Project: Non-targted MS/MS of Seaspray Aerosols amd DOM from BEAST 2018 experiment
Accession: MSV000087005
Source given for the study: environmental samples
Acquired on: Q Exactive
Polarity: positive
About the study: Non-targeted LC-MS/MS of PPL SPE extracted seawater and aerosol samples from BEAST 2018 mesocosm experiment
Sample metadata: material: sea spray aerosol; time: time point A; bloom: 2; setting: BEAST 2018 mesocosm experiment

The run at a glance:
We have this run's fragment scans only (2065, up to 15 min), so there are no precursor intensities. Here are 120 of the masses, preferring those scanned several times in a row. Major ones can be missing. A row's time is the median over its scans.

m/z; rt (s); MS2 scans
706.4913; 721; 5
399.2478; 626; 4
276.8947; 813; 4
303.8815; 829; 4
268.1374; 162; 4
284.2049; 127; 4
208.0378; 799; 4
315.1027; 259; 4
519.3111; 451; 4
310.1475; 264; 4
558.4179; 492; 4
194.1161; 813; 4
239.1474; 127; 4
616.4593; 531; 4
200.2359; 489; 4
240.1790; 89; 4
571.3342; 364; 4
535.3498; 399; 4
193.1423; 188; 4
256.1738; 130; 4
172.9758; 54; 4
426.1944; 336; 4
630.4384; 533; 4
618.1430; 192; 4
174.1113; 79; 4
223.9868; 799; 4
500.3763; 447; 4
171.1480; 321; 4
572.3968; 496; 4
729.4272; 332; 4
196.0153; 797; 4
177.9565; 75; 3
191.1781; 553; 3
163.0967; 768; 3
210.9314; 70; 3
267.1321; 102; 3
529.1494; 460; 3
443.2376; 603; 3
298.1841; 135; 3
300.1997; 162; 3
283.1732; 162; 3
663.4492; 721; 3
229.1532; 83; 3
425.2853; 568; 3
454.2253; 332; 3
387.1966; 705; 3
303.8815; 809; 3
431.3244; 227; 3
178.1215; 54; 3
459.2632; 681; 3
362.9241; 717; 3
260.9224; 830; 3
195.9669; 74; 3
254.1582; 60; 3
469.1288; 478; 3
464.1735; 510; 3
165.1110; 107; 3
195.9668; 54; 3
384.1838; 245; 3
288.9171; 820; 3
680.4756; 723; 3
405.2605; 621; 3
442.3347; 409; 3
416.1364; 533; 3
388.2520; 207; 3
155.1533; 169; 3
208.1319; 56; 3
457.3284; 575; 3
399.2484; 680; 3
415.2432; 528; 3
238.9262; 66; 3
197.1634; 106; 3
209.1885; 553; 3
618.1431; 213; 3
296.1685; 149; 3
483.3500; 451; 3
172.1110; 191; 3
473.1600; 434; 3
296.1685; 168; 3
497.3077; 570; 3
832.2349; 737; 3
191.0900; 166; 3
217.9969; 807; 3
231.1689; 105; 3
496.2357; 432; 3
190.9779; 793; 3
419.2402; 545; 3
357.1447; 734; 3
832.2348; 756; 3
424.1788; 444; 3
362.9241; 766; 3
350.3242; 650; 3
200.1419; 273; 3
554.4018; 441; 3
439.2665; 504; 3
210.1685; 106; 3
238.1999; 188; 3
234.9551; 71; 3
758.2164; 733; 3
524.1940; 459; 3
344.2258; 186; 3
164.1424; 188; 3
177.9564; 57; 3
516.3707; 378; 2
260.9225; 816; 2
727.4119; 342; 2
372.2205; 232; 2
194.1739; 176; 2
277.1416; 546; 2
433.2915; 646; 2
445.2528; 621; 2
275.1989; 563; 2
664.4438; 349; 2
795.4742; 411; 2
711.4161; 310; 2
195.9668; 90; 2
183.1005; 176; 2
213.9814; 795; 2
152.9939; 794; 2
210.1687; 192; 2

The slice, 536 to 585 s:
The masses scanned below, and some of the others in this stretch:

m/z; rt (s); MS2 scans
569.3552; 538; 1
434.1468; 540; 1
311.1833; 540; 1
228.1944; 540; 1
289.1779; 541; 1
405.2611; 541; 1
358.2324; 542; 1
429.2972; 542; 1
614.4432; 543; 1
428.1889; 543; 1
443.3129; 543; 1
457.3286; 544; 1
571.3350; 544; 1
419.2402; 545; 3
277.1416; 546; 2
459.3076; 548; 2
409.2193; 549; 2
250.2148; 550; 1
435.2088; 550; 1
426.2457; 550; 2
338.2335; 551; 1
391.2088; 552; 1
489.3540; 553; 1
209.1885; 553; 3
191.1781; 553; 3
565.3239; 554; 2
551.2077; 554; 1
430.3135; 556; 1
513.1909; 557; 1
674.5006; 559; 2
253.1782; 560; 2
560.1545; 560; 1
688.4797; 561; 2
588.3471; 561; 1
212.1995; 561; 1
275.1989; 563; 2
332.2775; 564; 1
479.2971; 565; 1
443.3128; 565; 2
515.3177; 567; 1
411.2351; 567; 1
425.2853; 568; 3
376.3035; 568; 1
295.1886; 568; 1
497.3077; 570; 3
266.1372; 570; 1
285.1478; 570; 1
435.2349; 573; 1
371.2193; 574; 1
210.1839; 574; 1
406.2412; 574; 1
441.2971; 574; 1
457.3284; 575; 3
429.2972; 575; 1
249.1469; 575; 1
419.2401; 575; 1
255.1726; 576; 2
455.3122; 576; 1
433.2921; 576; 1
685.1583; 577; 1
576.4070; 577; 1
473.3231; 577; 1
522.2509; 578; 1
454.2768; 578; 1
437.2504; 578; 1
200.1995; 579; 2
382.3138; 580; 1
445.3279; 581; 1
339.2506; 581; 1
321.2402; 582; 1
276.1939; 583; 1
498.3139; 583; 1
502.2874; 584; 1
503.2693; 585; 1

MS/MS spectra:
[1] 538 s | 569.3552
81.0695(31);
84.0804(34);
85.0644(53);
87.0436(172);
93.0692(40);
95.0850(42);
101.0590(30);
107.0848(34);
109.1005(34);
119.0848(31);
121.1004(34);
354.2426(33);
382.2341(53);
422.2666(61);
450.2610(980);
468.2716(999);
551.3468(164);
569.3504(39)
Precursor ion composition C33H49N2O6+; no structure assigned.
Fragment ions:
569.3504 precursor
468.2716 C28H38NO5+
450.2610 C28H36NO4+
422.2666 C27H36NO3+
382.2341 C24H32NO3+
95.0850 C7H11+
87.0436 C4H7O2+
85.0644 C5H9O+

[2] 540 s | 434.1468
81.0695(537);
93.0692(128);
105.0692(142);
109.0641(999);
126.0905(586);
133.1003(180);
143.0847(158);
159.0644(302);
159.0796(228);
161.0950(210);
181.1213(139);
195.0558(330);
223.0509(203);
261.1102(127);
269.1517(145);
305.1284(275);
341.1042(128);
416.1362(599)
C20H30Cl2NO5+; most likely C20H29Cl2NO5 as [M+H]+. No structure assigned.
Fragment ions:
416.1362 C20H28Cl2NO4+ (H2O lost)
341.1042 C18H23Cl2O2+ (C2H7NO3 lost)
305.1284 C18H22ClO2+
269.1517 C18H21O2+
223.0509 C12H12ClO2+
195.0558 C11H12ClO+
181.1213 C11H17O2+
161.0950 C11H13O+
159.0796 C11H11O+
159.0644 C7H11O4+
143.0847 C11H11+
133.1003 C10H13+
126.0905 C7H12NO+
109.0641 C7H9O+
105.0692 C8H9+
93.0692 C7H9+
81.0695 C6H9+

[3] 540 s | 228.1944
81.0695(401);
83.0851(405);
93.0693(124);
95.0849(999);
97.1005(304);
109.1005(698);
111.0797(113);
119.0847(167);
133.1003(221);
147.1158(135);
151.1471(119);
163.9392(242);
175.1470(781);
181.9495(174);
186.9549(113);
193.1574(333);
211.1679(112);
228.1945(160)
Ion formula C13H26NO2+; adduct and structure open. Likely class: Fatty Acyls.
Fragment ions:
228.1945 precursor
211.1679 C13H23O2+ (NH3 lost)
193.1574 C13H21O+ (H2O + NH3 lost)
175.1470 C13H19+ (2 H2O + NH3 lost)
151.1471 C11H19+ (C2H7NO2 lost)
147.1158 C11H15+
133.1003 C10H13+
119.0847 C9H11+
111.0797 C7H11O+
109.1005 C8H13+
97.1005 C7H13+
95.0849 C7H11+
93.0693 C7H9+
83.0851 C6H11+
81.0695 C6H9+

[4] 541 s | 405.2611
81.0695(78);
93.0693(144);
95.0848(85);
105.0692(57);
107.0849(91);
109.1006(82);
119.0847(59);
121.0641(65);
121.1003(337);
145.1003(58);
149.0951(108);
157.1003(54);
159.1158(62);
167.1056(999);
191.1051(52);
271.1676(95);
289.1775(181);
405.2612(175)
C24H37O5+; most likely C24H36O5 as [M+H]+. No structure assigned.
Fragment ions:
405.2612 precursor
289.1775 C18H25O3+
271.1676 C18H23O2+
191.1051 C12H15O2+
167.1056 C10H15O2+
159.1158 C12H15+
157.1003 C12H13+
149.0951 C10H13O+
145.1003 C11H13+
121.1003 C9H13+
121.0641 C8H9O+
119.0847 C9H11+
109.1006 C8H13+
107.0849 C8H11+
105.0692 C8H9+
95.0848 C7H11+
93.0693 C7H9+
81.0695 C6H9+

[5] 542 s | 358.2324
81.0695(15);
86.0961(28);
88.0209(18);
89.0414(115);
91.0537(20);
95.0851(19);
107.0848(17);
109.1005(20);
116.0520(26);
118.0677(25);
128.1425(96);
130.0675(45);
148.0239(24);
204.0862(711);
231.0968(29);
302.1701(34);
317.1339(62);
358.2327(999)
By mass alone: 128.1425 C8H18N+. Tentative formulas, best first: C18H36N3S2+ 0.19. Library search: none.

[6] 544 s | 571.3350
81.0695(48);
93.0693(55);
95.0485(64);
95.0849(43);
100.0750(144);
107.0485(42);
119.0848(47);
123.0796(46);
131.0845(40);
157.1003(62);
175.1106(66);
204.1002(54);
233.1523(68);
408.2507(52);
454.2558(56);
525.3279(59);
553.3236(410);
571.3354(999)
Losses from the precursor: H2O to 553.3236. Tentative formulas, best first: C32H47N2O7+ 0.84. Assuming C32H47N2O7+: assigned ions: 553.3236 C32H45N2O6+, 525.3279 C31H45N2O5+, 454.2558 C27H36NO5+, 408.2507 C26H34NO3+, 233.1523 C15H21O2+, 204.1002 C12H14NO2+, 175.1106 C12H15O+, 157.1003 C12H13+, 131.0845 C10H11+, 123.0796 C8H11O+, 119.0848 C9H11+, 107.0485 C7H7O+, 100.0750 C5H10NO+, 95.0849 C7H11+, 95.0485 C6H7O+, 93.0693 C7H9+, 81.0695 C6H9+. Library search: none.

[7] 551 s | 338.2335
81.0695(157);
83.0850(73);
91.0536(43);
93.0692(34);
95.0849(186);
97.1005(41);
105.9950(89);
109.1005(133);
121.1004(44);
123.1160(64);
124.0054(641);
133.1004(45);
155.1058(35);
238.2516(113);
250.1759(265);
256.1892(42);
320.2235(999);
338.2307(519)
Losses from the precursor: H2O to 320.2235. By mass alone: 123.1160 C9H15+, 109.1005 C8H13+, 95.0849 C7H11+, 83.0850 C6H11+, 81.0695 C6H9+. Tentative formulas, best first: C16H36NO4S+ 0.40. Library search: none.

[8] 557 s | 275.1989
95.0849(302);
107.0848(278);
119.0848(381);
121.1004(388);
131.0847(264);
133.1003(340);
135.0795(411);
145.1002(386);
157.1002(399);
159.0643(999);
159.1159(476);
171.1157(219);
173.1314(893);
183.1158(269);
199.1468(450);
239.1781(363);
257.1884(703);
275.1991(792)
Ion formula C18H27O2+; adduct and structure open.
Fragment ions:
275.1991 precursor
257.1884 C18H25O+ (H2O lost)
239.1781 C18H23+ (2 H2O lost)
199.1468 C15H19+ (C3H8O2 lost)
173.1314 C13H17+
171.1157 C13H15+
159.1159 C12H15+
157.1002 C12H13+
145.1002 C11H13+
135.0795 C9H11O+
133.1003 C10H13+
131.0847 C10H11+
121.1004 C9H13+
119.0848 C9H11+
107.0848 C8H11+
95.0849 C7H11+

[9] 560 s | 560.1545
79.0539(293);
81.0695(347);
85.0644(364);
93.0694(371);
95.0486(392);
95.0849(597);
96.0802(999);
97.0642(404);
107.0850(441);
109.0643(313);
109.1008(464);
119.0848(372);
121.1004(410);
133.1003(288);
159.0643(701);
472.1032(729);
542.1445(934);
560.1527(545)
Losses from the precursor: H2O to 542.1445. Tentative formulas, best first: C27H30NO10S+ 0.83; C18H35KNO16+ 0.10. Assuming C27H30NO10S+: fragments: 542.1445 C27H28NO9S+, 472.1032 C23H22NO8S+, 159.0643 C7H11O4+, 133.1003 C10H13+, 121.1004 C9H13+, 119.0848 C9H11+, 109.1008 C8H13+, 109.0643 C7H9O+, 107.0850 C8H11+, 97.0642 C6H9O+, 96.0802 C6H10N+, 95.0849 C7H11+, 95.0486 C6H7O+, 93.0694 C7H9+, 85.0644 C5H9O+, 81.0695 C6H9+, 79.0539 C6H7+. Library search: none.

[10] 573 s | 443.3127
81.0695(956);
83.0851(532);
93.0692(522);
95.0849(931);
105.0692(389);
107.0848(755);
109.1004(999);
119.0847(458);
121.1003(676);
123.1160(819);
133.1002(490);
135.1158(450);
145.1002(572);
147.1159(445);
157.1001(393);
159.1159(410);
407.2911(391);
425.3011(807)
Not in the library, but it fragments like Bufalin (CC12CCC(O)CC1CCC1C2CCC2(C)C(c3ccc(=O)oc3)CCC12O) offset by +56.0626 = +C4H8. Likely C28H42O4, observed as [M+H]+. The link is tentative.
Fragment ions:
425.3011 C28H41O3+ (H2O lost)
407.2911 C28H39O2+ (2 H2O lost)
159.1159 C12H15+
157.1001 C12H13+
147.1159 C11H15+
145.1002 C11H13+
135.1158 C10H15+
133.1002 C10H13+
123.1160 C9H15+
121.1003 C9H13+
119.0847 C9H11+
109.1004 C8H13+
107.0848 C8H11+
105.0692 C8H9+
95.0849 C7H11+
93.0692 C7H9+
83.0851 C6H11+
81.0695 C6H9+

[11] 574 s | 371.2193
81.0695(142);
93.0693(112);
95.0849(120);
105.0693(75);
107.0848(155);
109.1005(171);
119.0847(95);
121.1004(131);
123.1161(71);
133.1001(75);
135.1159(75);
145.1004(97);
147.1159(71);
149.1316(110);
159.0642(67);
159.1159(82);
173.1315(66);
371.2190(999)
Level 4: C23H31O4+.
Fragment ions:
371.2190 precursor
173.1315 C13H17+
159.1159 C12H15+
159.0642 C7H11O4+
149.1316 C11H17+
147.1159 C11H15+
145.1004 C11H13+
135.1159 C10H15+
133.1001 C10H13+
123.1161 C9H15+
121.1004 C9H13+
119.0847 C9H11+
109.1005 C8H13+
107.0848 C8H11+
105.0693 C8H9+
95.0849 C7H11+
93.0693 C7H9+
81.0695 C6H9+

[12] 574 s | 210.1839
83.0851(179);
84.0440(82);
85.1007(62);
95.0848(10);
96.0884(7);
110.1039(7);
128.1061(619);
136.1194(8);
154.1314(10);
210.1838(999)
Ion formula C13H24NO+; adduct and structure open.
Fragment ions:
210.1838 precursor
128.1061 C7H14NO+ (C6H10 lost)
85.1007 C6H13+
84.0440 C4H6NO+
83.0851 C6H11+

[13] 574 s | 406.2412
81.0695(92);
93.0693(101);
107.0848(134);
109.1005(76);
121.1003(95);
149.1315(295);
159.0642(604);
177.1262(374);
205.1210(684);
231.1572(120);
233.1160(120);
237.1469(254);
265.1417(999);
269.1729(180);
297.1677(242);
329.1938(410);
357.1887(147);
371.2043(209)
Losses from the precursor: H2O + NH3 to 371.2043. By mass alone: 159.0642 C7H11O4+, 149.1315 C11H17+, 121.1003 C9H13+, 109.1005 C8H13+, 107.0848 C8H11+, 93.0693 C7H9+, 81.0695 C6H9+. Tentative formulas, best first: C19H36NO8+ 0.34. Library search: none.

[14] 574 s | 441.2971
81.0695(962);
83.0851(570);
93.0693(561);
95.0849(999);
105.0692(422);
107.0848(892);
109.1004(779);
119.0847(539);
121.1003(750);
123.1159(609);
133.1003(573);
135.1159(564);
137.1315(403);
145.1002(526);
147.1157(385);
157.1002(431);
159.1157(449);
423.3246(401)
Ion formula C28H41O4+; adduct and structure open.
Fragment ions:
159.1157 C12H15+
157.1002 C12H13+
147.1157 C11H15+
145.1002 C11H13+
137.1315 C10H17+
135.1159 C10H15+
133.1003 C10H13+
123.1159 C9H15+
121.1003 C9H13+
119.0847 C9H11+
109.1004 C8H13+
107.0848 C8H11+
105.0692 C8H9+
95.0849 C7H11+
93.0693 C7H9+
83.0851 C6H11+
81.0695 C6H9+

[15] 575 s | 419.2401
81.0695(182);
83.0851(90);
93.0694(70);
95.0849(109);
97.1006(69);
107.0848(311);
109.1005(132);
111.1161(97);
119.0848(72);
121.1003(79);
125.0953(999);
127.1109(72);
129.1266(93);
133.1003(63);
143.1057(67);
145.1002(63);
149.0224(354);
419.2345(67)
Best ion formula, uncertain: C24H35O6+.
Fragment ions:
149.0224 C8H5O3+
145.1002 C11H13+
143.1057 C8H15O2+
133.1003 C10H13+
129.1266 C8H17O+
127.1109 C8H15O+
125.0953 C8H13O+
121.1003 C9H13+
119.0848 C9H11+
111.1161 C8H15+
109.1005 C8H13+
107.0848 C8H11+
97.1006 C7H13+
95.0849 C7H11+
93.0694 C7H9+
83.0851 C6H11+
81.0695 C6H9+

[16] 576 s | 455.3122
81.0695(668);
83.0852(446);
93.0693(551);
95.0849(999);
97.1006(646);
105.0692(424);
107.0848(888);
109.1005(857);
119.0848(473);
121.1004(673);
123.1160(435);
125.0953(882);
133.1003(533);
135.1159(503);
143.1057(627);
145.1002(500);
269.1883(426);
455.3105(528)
Ion formula C29H43O4+; adduct and structure open.
Fragment ions:
455.3105 precursor
269.1883 C19H25O+
145.1002 C11H13+
143.1057 C8H15O2+
135.1159 C10H15+
133.1003 C10H13+
125.0953 C8H13O+
123.1160 C9H15+
121.1004 C9H13+
119.0848 C9H11+
109.1005 C8H13+
107.0848 C8H11+
105.0692 C8H9+
97.1006 C7H13+
95.0849 C7H11+
93.0693 C7H9+
83.0852 C6H11+
81.0695 C6H9+

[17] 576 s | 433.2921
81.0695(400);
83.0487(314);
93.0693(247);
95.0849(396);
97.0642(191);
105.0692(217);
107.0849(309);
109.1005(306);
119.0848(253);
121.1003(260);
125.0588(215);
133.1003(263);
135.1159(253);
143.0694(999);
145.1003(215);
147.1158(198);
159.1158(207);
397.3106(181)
Ion formula C26H41O5+; adduct and structure open.
Fragment ions:
159.1158 C12H15+
147.1158 C11H15+
145.1003 C11H13+
143.0694 C7H11O3+
135.1159 C10H15+
133.1003 C10H13+
125.0588 C7H9O2+
121.1003 C9H13+
119.0848 C9H11+
109.1005 C8H13+
107.0849 C8H11+
105.0692 C8H9+
97.0642 C6H9O+
95.0849 C7H11+
93.0693 C7H9+
83.0487 C5H7O+
81.0695 C6H9+

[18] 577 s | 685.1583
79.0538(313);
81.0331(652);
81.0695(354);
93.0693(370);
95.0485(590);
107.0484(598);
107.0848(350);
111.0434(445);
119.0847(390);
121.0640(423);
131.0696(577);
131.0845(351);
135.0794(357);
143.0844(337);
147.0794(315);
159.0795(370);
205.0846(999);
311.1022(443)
By mass alone: 143.0844 C11H11+, 135.0794 C9H11O+, 131.0845 C10H11+, 131.0696 C6H11O3+, 121.0640 C8H9O+, 119.0847 C9H11+, 111.0434 C6H7O2+, 107.0848 C8H11+, 107.0484 C7H7O+, 95.0485 C6H7O+, 93.0693 C7H9+, 81.0695 C6H9+, 81.0331 C5H5O+, 79.0538 C6H7+. Tentative formulas, best first: C29H33O19+ 0.46. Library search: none.

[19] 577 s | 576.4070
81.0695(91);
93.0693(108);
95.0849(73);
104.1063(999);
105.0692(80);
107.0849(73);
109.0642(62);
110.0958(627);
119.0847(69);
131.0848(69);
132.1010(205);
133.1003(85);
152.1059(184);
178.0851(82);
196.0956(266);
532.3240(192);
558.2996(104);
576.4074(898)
By mass alone: 152.1059 C9H14NO+, 133.1003 C10H13+, 132.1010 C6H14NO2+, 131.0848 C10H11+, 119.0847 C9H11+, 110.0958 C7H12N+, 109.0642 C7H9O+, 107.0849 C8H11+, 105.0692 C8H9+, 104.1063 C5H14NO+, 95.0849 C7H11+, 93.0693 C7H9+, 81.0695 C6H9+. Often a marker: 104.1063 (choline); isomers are possible. Tentative formulas, best first: C30H58NO9+ 0.50. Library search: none.

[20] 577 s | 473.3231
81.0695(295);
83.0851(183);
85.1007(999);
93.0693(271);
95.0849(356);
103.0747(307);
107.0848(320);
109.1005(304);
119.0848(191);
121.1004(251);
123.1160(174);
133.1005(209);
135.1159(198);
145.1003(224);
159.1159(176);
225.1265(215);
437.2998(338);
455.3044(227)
Ion formula C29H45O5+; adduct and structure open.
Fragment ions:
225.1265 C16H17O+
159.1159 C12H15+
145.1003 C11H13+
135.1159 C10H15+
133.1005 C10H13+
123.1160 C9H15+
121.1004 C9H13+
119.0848 C9H11+
109.1005 C8H13+
107.0848 C8H11+
103.0747 C5H11O2+
95.0849 C7H11+
93.0693 C7H9+
85.1007 C6H13+
83.0851 C6H11+
81.0695 C6H9+

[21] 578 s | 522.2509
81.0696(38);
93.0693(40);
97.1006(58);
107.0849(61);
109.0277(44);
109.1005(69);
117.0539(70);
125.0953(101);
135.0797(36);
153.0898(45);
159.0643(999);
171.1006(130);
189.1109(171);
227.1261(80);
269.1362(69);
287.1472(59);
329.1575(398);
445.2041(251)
C23H40NO12+; most likely C23H36O12 as [M+NH4]+. No structure assigned.
Fragment ions:
445.2041 C21H33O10+ (C2H7NO2 lost)
329.1575 C16H25O7+
287.1472 C14H23O6+
269.1362 C14H21O5+
227.1261 C12H19O4+
189.1109 C9H17O4+
171.1006 C9H15O3+
159.0643 C7H11O4+
153.0898 C9H13O2+
125.0953 C8H13O+
117.0539 C5H9O3+
109.1005 C8H13+
109.0277 C6H5O2+
107.0849 C8H11+
97.1006 C7H13+
93.0693 C7H9+

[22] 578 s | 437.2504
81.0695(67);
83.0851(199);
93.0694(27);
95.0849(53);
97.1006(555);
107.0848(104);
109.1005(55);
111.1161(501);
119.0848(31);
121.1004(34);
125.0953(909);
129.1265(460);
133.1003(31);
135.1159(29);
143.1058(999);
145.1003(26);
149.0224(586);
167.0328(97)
C24H37O7+; most likely C24H36O7 as [M+H]+. No structure assigned.
Fragment ions:
167.0328 C8H7O4+
149.0224 C8H5O3+
143.1058 C8H15O2+
129.1265 C8H17O+
125.0953 C8H13O+
111.1161 C8H15+
109.1005 C8H13+
107.0848 C8H11+
97.1006 C7H13+
95.0849 C7H11+
83.0851 C6H11+
81.0695 C6H9+

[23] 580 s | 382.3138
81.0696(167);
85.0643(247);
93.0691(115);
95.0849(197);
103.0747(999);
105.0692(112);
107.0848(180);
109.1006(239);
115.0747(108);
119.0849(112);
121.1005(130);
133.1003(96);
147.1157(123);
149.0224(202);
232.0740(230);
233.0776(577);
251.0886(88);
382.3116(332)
C19H44NO6+; most likely C19H40O6 as [M+NH4]+. No structure assigned. A better scan would help confirm this.
Chance of each structure for C19H40O6 [M+NH4]+:
3,6,9,12,15-Pentaoxatetracosan-1-ol, CCCCCCCCCOCCOCCOCCOCCOCCO: 26%
CC(C)CCCCCCOCCOCCOCCOCCOCCO: 4%
CCCCCC(C)CCOCCOCCOCCOCCOCCO: 3%
something else: 67%
Fragment ions:
382.3116 precursor
147.1157 C11H15+
133.1003 C10H13+
121.1005 C9H13+
119.0849 C9H11+
115.0747 C6H11O2+
109.1006 C8H13+
107.0848 C8H11+
105.0692 C8H9+
103.0747 C5H11O2+
95.0849 C7H11+
93.0691 C7H9+
85.0643 C5H9O+
81.0696 C6H9+

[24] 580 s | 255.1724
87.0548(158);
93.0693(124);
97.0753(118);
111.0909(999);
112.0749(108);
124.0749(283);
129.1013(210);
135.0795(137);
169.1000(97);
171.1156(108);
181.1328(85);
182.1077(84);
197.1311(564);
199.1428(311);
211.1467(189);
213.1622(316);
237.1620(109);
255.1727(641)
Losses from the precursor: H2O to 237.1620, C2H2O to 213.1622. By mass alone: 171.1156 C13H15+, 169.1000 C13H13+, 135.0795 C9H11O+, 93.0693 C7H9+. Formula: undetermined. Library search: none.

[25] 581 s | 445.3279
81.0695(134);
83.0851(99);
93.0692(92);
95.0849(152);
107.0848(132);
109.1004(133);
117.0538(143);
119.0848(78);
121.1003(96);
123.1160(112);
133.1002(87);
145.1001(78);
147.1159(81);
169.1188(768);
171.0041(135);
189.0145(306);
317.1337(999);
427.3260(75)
Best ion formula, uncertain: C28H45O4+.

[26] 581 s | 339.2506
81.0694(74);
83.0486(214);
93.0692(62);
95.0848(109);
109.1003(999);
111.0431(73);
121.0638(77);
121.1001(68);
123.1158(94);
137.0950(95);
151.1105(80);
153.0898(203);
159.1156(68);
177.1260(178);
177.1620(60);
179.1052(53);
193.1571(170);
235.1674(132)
C20H35O4+; most likely C20H34O4 as [M+H]+. No structure assigned.
Fragment ions:
235.1674 C15H23O2+
193.1571 C13H21O+
179.1052 C11H15O2+
177.1620 C13H21+
177.1260 C12H17O+
159.1156 C12H15+
153.0898 C9H13O2+
151.1105 C10H15O+
137.0950 C9H13O+
123.1158 C9H15+
121.1001 C9H13+
121.0638 C8H9O+
111.0431 C6H7O2+
109.1003 C8H13+
95.0848 C7H11+
93.0692 C7H9+
83.0486 C5H7O+
81.0694 C6H9+

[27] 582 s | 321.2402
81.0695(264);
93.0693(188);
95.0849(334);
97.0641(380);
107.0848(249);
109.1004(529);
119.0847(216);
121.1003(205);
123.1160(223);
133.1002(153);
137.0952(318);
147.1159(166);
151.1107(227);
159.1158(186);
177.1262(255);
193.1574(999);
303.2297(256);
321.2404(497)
Elutes with scan 26, and the two masses fit one molecule, C20H34O4, as [M+H]+ there and [M+H-H2O]+ here. So this ion is probably C20H33O3+.
Fragment ions:
321.2404 precursor
303.2297 C20H31O2+ (H2O lost)
193.1574 C13H21O+
177.1262 C12H17O+
159.1158 C12H15+
151.1107 C10H15O+
147.1159 C11H15+
137.0952 C9H13O+
133.1002 C10H13+
123.1160 C9H15+
121.1003 C9H13+
119.0847 C9H11+
109.1004 C8H13+
107.0848 C8H11+
97.0641 C6H9O+
95.0849 C7H11+
93.0693 C7H9+
81.0695 C6H9+

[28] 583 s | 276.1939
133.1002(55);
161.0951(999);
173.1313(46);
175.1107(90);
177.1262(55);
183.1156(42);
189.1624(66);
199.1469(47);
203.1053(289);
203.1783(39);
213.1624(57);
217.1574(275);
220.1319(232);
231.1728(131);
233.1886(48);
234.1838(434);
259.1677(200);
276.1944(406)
Ion formula C17H26NO2+; adduct and structure open.
Fragment ions:
276.1944 precursor
259.1677 C17H23O2+ (NH3 lost)
234.1838 C15H24NO+ (C2H2O lost)
233.1886 C16H25O+ (HNCO lost)
231.1728 C16H23O+ (CH3NO lost)
220.1319 C13H18NO2+ (C4H8 lost)
217.1574 C15H21O+ (C2H5NO lost)
213.1624 C16H21+ (CH5NO2 lost)
203.1053 C13H15O2+ (C4H11N lost)
199.1469 C15H19+ (C2H7NO2 lost)
189.1624 C14H21+ (C3H5NO2 lost)
183.1156 C14H15+
177.1262 C12H17O+ (C5H9NO lost)
175.1107 C12H15O+
173.1313 C13H17+
161.0951 C11H13O+
133.1002 C10H13+

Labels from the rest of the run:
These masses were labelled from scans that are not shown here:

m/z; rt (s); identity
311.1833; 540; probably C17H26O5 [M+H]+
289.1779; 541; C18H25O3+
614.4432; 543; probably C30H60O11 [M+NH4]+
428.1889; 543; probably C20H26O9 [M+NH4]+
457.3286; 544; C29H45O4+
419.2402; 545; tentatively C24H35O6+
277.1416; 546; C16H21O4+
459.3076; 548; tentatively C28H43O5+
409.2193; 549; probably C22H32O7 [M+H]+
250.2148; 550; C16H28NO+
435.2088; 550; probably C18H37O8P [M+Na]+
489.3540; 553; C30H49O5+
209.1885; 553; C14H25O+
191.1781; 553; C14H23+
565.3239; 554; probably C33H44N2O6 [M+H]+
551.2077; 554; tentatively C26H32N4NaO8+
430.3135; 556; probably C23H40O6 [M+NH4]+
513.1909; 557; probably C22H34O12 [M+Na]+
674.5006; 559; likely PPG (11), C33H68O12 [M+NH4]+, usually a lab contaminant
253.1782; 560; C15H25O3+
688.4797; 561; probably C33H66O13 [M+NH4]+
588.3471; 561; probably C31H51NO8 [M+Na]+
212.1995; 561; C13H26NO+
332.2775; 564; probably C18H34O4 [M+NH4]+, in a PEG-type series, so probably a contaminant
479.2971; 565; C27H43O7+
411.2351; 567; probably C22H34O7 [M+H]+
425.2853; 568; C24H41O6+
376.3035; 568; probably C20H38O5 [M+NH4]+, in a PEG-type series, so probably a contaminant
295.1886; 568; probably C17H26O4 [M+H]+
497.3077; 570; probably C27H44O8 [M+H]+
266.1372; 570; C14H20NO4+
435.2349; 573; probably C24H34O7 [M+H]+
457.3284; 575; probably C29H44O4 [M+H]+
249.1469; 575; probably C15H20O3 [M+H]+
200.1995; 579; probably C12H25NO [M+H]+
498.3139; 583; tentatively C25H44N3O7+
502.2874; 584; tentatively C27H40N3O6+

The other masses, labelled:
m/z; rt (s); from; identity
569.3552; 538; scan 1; C33H49N2O6+
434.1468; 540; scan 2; probably C20H29Cl2NO5 [M+H]+
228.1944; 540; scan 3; C13H26NO2+
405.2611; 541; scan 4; probably C24H36O5 [M+H]+
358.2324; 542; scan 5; unassigned
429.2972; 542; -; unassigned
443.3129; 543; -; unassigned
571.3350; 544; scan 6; unassigned
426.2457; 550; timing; probably [M+NH4]+ of the molecule that gives 409.2193 (C22H32O7)
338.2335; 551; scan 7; unassigned
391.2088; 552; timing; probably [M+H-H2O]+ of the molecule that gives 409.2193 (C22H32O7)
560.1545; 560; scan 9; unassigned
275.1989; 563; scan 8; C18H27O2+
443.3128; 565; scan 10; probably C28H42O4 [M+H]+
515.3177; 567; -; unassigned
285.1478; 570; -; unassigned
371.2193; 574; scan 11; C23H31O4+
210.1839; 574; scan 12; C13H24NO+
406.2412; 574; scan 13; unassigned
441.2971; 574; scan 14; C28H41O4+
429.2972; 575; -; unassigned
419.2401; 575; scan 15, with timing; probably [M+H-H2O]+ of the molecule that gives 437.2504 (C24H36O7)
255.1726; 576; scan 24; unassigned
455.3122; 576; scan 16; C29H43O4+
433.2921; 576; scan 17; C26H41O5+
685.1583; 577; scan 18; unassigned
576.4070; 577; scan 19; unassigned
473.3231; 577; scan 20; C29H45O5+
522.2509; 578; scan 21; probably C23H36O12 [M+NH4]+
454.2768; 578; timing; probably [M+NH4]+ of the molecule that gives 437.2504 (C24H36O7)
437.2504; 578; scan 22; probably C24H36O7 [M+H]+
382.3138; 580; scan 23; probably C19H40O6 [M+NH4]+
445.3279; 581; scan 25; tentatively C28H45O4+
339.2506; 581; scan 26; probably C20H34O4 [M+H]+
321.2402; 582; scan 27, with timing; probably [M+H-H2O]+ of the molecule that gives 339.2506 (C20H34O4)
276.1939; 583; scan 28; C17H26NO2+
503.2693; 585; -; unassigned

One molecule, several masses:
- At 549 s, 3 masses probably come from one molecule, C22H32O7: 409.2193 [M+H]+, 426.2457 [M+NH4]+ and 391.2088 [M+H-H2O]+.
- At 578 s, 3 masses probably come from one molecule, C24H36O7: 437.2504 [M+H]+, 454.2768 [M+NH4]+ and 419.2401 [M+H-H2O]+.
- At 581 s, 2 masses probably come from one molecule, C20H34O4: 339.2506 [M+H]+ and 321.2402 [M+H-H2O]+.